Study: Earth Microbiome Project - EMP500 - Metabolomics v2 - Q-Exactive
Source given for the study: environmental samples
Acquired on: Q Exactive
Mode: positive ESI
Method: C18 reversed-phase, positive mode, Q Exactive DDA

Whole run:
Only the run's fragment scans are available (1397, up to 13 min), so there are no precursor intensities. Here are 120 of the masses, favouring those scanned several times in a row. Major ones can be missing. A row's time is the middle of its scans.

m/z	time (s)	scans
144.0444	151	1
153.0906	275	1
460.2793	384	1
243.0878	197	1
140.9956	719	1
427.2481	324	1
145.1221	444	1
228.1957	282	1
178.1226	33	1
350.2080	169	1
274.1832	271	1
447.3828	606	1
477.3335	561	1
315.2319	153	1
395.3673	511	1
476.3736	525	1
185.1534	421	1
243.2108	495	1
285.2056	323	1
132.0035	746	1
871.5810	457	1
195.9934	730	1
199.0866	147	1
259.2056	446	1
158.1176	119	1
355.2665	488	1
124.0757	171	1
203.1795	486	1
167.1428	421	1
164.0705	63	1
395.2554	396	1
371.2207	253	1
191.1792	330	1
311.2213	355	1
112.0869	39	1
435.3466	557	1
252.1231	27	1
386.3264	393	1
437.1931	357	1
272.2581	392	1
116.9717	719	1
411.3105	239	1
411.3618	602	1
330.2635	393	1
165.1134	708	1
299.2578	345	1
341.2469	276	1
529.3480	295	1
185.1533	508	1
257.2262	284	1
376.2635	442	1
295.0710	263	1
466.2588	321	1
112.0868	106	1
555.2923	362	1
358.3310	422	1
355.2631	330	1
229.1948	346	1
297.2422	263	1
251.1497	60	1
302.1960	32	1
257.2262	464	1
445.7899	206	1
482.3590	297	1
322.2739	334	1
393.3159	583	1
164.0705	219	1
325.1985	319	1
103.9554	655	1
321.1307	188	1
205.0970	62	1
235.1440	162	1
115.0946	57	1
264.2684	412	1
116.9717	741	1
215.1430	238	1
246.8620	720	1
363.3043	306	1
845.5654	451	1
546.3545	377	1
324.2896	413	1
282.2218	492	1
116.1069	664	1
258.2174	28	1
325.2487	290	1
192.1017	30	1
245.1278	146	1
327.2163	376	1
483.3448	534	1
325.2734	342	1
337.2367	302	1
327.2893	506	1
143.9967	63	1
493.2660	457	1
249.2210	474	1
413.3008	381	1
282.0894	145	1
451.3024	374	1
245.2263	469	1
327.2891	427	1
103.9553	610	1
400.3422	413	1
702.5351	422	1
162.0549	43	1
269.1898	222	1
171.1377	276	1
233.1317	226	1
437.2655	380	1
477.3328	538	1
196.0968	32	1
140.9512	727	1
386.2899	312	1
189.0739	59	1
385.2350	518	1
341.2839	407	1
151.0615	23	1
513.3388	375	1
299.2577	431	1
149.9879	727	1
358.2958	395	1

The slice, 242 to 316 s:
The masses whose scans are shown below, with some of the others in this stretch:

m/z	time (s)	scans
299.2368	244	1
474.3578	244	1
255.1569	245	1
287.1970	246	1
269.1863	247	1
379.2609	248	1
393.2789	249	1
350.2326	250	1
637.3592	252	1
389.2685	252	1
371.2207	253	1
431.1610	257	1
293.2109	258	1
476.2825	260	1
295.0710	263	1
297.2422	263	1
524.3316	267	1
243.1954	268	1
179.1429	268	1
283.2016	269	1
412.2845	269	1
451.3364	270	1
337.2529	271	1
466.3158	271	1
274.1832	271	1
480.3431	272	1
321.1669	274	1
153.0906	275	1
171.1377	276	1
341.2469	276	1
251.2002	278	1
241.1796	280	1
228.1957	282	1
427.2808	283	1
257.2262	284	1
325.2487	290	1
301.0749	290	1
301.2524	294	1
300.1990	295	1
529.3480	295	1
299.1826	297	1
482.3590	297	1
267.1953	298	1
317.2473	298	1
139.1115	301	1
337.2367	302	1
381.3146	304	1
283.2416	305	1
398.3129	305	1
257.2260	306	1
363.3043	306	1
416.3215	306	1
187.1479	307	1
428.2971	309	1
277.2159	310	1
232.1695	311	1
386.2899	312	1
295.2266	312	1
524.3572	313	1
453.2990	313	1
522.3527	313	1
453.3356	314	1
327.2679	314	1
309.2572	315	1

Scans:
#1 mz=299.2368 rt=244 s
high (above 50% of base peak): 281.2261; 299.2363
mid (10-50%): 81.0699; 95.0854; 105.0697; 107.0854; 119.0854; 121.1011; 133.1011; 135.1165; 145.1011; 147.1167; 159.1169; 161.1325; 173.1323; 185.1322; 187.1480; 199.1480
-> The ion is C21H31O+. Estimated probability 1.00.
Chance of each structure for C21H32O2 [M+H-H2O]+: 5beta-pregnan-3,20-dione, CC(=O)C1CCC2C3CCC4CC(=O)CCC4(C)C3CCC12C 0.29; C=C1CCC2C3CCC4CC(C)(O)CCC4(C=O)C3CCC12C 0.04; not listed 0.67

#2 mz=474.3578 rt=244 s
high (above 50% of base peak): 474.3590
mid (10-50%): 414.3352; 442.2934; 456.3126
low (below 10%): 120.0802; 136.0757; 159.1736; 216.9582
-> Ion formula probably C29H48NO4+. Estimated probability 0.86.

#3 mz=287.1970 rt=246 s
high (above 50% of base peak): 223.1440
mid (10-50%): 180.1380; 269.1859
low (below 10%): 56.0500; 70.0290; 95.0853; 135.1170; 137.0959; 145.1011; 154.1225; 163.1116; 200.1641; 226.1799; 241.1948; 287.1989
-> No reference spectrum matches. Ranked ion formulas (unconfirmed): C14H27N2O4+ 0.87. If right, neutral C14H26N2O4, [M+H]+. Losses from the precursor: H2O to 269.1859. Low-mass fragments fit 154.1225 C9H16NO+, 70.0290 C3H4NO+.

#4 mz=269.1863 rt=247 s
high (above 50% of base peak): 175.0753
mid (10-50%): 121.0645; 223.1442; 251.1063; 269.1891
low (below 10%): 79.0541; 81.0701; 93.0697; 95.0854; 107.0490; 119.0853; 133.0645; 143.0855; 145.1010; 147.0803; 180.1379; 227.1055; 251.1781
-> Ion formula probably C14H25N2O3+. A better scan would help confirm this.

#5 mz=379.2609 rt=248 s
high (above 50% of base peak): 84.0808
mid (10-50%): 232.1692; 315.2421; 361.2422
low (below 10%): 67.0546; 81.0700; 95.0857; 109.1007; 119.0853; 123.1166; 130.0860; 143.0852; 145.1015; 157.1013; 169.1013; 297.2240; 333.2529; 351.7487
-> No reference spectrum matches. No confident formula. Low-mass fragments fit 84.0808 C5H10N+, 81.0700 C6H9+. Possible markers: 84.0808 (lysine or pipecolate immonium).

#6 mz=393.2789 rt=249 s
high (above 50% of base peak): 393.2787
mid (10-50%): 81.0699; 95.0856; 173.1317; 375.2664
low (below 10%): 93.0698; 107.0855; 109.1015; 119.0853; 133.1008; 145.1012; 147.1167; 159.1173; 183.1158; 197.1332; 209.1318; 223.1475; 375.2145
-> Ion formula probably C27H37O2+. Estimated probability 0.88.

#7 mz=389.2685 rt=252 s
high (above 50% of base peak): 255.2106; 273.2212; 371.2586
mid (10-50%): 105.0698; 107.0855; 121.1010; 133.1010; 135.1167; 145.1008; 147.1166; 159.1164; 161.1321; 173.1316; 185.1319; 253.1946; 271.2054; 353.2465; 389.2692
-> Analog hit: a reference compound | CC(C(O)CC(=O)O)C1CCC2C3C(O)CC4CC(O)CCC4(C)C3CCC12C | [M+H-2H2O]+ | delta +15.9949 | +O. Ion formula C24H37O4+. The formula is firmer than the structure.

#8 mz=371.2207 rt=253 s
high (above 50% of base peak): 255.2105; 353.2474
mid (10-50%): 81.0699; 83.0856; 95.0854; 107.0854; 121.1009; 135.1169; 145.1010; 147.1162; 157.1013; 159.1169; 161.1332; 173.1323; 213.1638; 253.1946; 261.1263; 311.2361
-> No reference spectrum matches. No confident formula. Low-mass fragments fit 159.1169 C12H15+, 147.1162 C11H15+, 145.1010 C11H13+, 107.0854 C8H11+, 83.0856 C6H11+.

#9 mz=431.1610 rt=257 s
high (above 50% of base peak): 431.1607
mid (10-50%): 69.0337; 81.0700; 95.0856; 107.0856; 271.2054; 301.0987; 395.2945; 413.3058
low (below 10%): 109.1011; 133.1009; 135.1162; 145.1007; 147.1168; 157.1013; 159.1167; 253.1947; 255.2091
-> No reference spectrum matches. No confident formula. Low-mass fragments fit 109.1011 C8H13+, 107.0856 C8H11+, 95.0856 C7H11+, 81.0700 C6H9+, 69.0337 C4H5O+.

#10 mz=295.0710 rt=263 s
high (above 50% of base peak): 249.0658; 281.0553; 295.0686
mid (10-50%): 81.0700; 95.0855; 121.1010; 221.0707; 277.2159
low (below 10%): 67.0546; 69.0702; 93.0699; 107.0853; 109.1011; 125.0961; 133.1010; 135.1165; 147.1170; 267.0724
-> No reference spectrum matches. Ranked ion formulas (unconfirmed): C8H15N4O6S+ 0.12. Losses from the precursor: CH2O2 to 249.0658, C2H2O3 to 221.0707. Low-mass fragments fit 135.1165 C10H15+, 107.0853 C8H11+, 95.0855 C7H11+, 81.0700 C6H9+, 69.0702 C5H9+.

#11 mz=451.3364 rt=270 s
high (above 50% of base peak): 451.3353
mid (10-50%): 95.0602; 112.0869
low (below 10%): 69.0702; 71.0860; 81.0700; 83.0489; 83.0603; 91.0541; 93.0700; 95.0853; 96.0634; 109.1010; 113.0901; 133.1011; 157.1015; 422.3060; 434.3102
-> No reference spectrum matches. No confident formula. Losses from the precursor: NH3 to 434.3102. Low-mass fragments fit 133.1011 C10H13+, 112.0869 C5H10N3+, 95.0853 C7H11+, 95.0602 C5H7N2+, 81.0700 C6H9+.

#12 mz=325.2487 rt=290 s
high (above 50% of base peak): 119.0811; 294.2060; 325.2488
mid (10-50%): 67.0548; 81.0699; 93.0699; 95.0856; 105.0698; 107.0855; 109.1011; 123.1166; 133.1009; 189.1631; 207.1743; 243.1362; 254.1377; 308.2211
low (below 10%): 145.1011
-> Ion formula probably C18H33N2O3+. Estimated probability 0.86.

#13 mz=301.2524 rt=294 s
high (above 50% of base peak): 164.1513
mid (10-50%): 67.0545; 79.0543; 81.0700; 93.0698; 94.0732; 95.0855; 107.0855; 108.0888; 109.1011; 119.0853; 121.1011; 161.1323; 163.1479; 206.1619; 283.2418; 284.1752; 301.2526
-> Ion formula probably C21H33O+. Estimated probability 0.84.
Chance of each structure for C21H32O [M+H]+: Allylestrenol, C=CCC1(O)CCC2C3CCC4=CCCCC4C3CCC21C 0.26; 5alpha-Pregn-2-en-20-one, CC(=O)C1CCC2C3CCC4CC=CCC4(C)C3CCC12C 0.08; C=CC1CCC2C3CC=C4CC(O)CCC4(C)C3CCC12C 0.04; not listed 0.62

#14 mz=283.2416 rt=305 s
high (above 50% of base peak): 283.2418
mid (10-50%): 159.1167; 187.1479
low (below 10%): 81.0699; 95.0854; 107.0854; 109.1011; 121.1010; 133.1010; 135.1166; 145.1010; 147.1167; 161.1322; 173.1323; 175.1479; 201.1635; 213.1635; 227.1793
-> The ion is C21H31+. Estimated probability 0.95.
Chance of each structure for C21H34O2 [M+H-2H2O]+: C=CC1CCC2C3C(O)CC4CC(O)CCC4(C)C3CCC12C 0.16; C=CC1CCC2C3CCC4CC(O)CCC4(C)C3CC(O)C12C 0.09; not listed 0.75

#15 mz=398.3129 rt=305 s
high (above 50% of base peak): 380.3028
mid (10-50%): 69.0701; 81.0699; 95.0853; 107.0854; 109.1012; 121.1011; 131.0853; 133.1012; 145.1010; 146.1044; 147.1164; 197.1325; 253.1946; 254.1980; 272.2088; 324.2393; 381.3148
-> The ion is C27H41O2+. The selected precursor is its M+1 isotope peak. Estimated probability 0.96.

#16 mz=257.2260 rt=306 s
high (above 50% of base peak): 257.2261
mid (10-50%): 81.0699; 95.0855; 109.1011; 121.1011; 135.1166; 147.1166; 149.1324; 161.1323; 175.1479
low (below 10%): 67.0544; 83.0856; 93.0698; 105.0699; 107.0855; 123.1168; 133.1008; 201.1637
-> The ion is C19H29+. Estimated probability 1.00.
Chance of each structure: Androstane-3,17-diol, CC12CCC3C(CCC4CC(O)CCC43C)C1CCC2O as [M+H-2H2O]+ 0.12; CC12CCCC1C1CC=C3CC(O)CCC3(C)C1CC2 as [M+H-H2O]+ 0.09; CC12CCCC=C1CCC1C2CCC2(C)C(O)CCC12 as [M+H-H2O]+ 0.09; not listed 0.70

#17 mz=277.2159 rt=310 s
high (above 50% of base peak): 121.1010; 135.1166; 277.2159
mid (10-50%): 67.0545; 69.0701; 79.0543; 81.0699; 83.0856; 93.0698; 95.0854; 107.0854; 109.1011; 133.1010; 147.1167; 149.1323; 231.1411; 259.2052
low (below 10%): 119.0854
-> Assigned ions: 135.1166 C10H15+, 93.0698 C7H9+, 81.0699 C6H9+. The ion is C18H29O2+. Estimated probability 1.00.

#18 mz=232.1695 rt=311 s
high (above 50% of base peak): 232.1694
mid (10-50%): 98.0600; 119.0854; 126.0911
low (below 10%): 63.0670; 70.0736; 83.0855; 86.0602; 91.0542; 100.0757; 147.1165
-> Fragment formulas: 126.0911 C7H12NO+, 119.0854 C9H11+, 98.0600 C5H8NO+, 86.0602 C4H8NO+. The ion is C15H22NO+. Estimated probability 1.00. Likely class: Benzene and substituted derivatives.

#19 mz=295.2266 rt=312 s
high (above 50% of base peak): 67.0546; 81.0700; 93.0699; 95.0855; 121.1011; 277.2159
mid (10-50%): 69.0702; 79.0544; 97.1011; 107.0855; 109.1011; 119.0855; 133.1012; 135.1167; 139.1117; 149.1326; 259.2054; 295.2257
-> The ion is C18H31O3+. Estimated probability 1.00.

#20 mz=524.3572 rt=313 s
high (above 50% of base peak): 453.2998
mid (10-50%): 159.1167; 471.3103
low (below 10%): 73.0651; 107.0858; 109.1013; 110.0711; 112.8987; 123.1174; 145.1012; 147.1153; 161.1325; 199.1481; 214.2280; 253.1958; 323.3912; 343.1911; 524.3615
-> Assigned ions: 471.3103 C29H43O5+, 453.2998 C29H41O4+, 199.1481 C15H19+, 159.1167 C12H15+, 145.1012 C11H13+, 107.0858 C8H11+. C29H50NO7+; most likely C29H46O7 as [M+NH4]+. No structure assigned. Estimated probability 0.85.
Chance of each structure for C29H46O7 [M+NH4]+: CC(CCC(=O)OC1CCCOC1=O)C1CCC2C3C(O)CC4CC(O)CCC4(C)C3CC(O)C12C (in silico) 0.07; COC(=O)CCC(C)C1CCC2C3C(O)CC4CC(O)C(C(C)=O)C(C(C)=O)C4(C)C3CC(O)C12C 0.04; CC(CCC(=O)OC1CCOC(=O)C1)C1CCC2C3C(O)CC4CC(O)CCC4(C)C3CC(O)C12C (in silico) 0.03; not listed 0.86

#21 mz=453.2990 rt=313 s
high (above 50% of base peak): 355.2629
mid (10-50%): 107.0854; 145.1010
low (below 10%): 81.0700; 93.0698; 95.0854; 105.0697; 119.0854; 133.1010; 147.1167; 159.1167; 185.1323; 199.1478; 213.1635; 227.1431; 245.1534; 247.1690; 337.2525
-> Ion formula probably C27H42NaO4+. Another ion of the same compound would help confirm this. Estimated probability 0.53.

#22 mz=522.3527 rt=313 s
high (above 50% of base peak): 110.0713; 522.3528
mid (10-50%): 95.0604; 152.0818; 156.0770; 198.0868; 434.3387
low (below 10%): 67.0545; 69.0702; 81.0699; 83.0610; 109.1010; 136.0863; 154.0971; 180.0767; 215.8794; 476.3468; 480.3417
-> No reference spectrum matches. Ranked ion formulas (unconfirmed): C28H48N3O6+ 0.59. If right, neutral C28H47N3O6, [M+H]+. Losses from the precursor: C2H2O to 480.3417, CH2O2 to 476.3468. Low-mass fragments fit 156.0770 C6H10N3O2+, 152.0818 C7H10N3O+, 136.0863 C7H10N3+, 110.0713 C5H8N3+, 95.0604 C5H7N2+. Possible markers: 110.0713 (histidine immonium).

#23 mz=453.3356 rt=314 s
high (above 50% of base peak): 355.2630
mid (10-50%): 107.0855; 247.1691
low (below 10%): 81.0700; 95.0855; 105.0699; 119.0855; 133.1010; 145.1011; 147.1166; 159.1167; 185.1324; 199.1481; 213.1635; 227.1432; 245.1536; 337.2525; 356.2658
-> The ion is C30H45O3+. Estimated probability 0.99.

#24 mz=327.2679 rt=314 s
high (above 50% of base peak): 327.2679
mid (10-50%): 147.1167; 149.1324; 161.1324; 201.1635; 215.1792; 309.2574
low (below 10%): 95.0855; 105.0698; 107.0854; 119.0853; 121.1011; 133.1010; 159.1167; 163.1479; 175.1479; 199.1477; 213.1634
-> The ion is C23H35O+. Estimated probability 1.00.
Chance of each structure for C23H34O [M+H]+: C=C1C=CCC23CCC4C(CCC5CC(O)CCC54C)C2CCC13 0.07; C#CC(C)C1CCC2C3CC=C4CC(O)CCC4(C)C3CCC12C 0.06; CC1CC(O)CC2CCC3=C4CCC5CCCCC5C4=CCC3C12 0.03; not listed 0.84

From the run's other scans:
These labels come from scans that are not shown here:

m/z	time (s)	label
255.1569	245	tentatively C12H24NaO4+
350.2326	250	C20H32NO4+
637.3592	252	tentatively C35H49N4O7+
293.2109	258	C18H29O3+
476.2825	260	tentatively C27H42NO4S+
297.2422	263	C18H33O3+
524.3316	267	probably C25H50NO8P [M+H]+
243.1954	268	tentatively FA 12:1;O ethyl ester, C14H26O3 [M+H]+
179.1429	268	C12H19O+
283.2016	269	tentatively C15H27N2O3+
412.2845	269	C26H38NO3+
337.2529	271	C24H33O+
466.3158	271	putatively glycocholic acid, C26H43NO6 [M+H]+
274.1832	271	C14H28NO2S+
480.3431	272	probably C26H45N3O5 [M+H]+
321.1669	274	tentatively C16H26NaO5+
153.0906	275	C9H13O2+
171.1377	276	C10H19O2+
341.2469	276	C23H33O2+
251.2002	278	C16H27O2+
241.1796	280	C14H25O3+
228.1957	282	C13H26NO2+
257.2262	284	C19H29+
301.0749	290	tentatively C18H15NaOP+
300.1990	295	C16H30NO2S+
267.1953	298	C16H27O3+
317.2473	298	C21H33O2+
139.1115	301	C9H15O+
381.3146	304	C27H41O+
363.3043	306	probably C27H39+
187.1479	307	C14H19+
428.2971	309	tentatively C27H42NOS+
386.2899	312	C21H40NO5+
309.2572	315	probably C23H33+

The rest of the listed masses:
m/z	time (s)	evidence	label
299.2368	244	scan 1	C21H31O+
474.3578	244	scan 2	tentatively C29H48NO4+
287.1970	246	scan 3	unassigned
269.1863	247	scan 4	tentatively C14H25N2O3+
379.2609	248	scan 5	unassigned
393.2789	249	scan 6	tentatively C27H37O2+
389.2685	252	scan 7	C24H37O4+
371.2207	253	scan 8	unassigned
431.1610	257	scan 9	unassigned
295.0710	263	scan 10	unassigned
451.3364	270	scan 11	unassigned
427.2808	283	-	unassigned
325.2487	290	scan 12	tentatively C18H33N2O3+
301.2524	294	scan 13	tentatively C21H33O+
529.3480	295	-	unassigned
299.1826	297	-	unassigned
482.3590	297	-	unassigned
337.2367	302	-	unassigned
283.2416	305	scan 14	C21H31+
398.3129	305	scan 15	perhaps an isotope peak of C27H41O2+
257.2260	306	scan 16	C19H29+
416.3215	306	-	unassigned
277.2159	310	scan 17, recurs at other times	C18H29O2+ (perhaps background, or a peak's tail)
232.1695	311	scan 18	C15H22NO+
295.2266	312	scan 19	C18H31O3+
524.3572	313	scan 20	probably C29H46O7 [M+NH4]+
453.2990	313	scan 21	tentatively C27H42NaO4+
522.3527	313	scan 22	unassigned
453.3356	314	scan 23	C30H45O3+
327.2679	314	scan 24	C23H35O+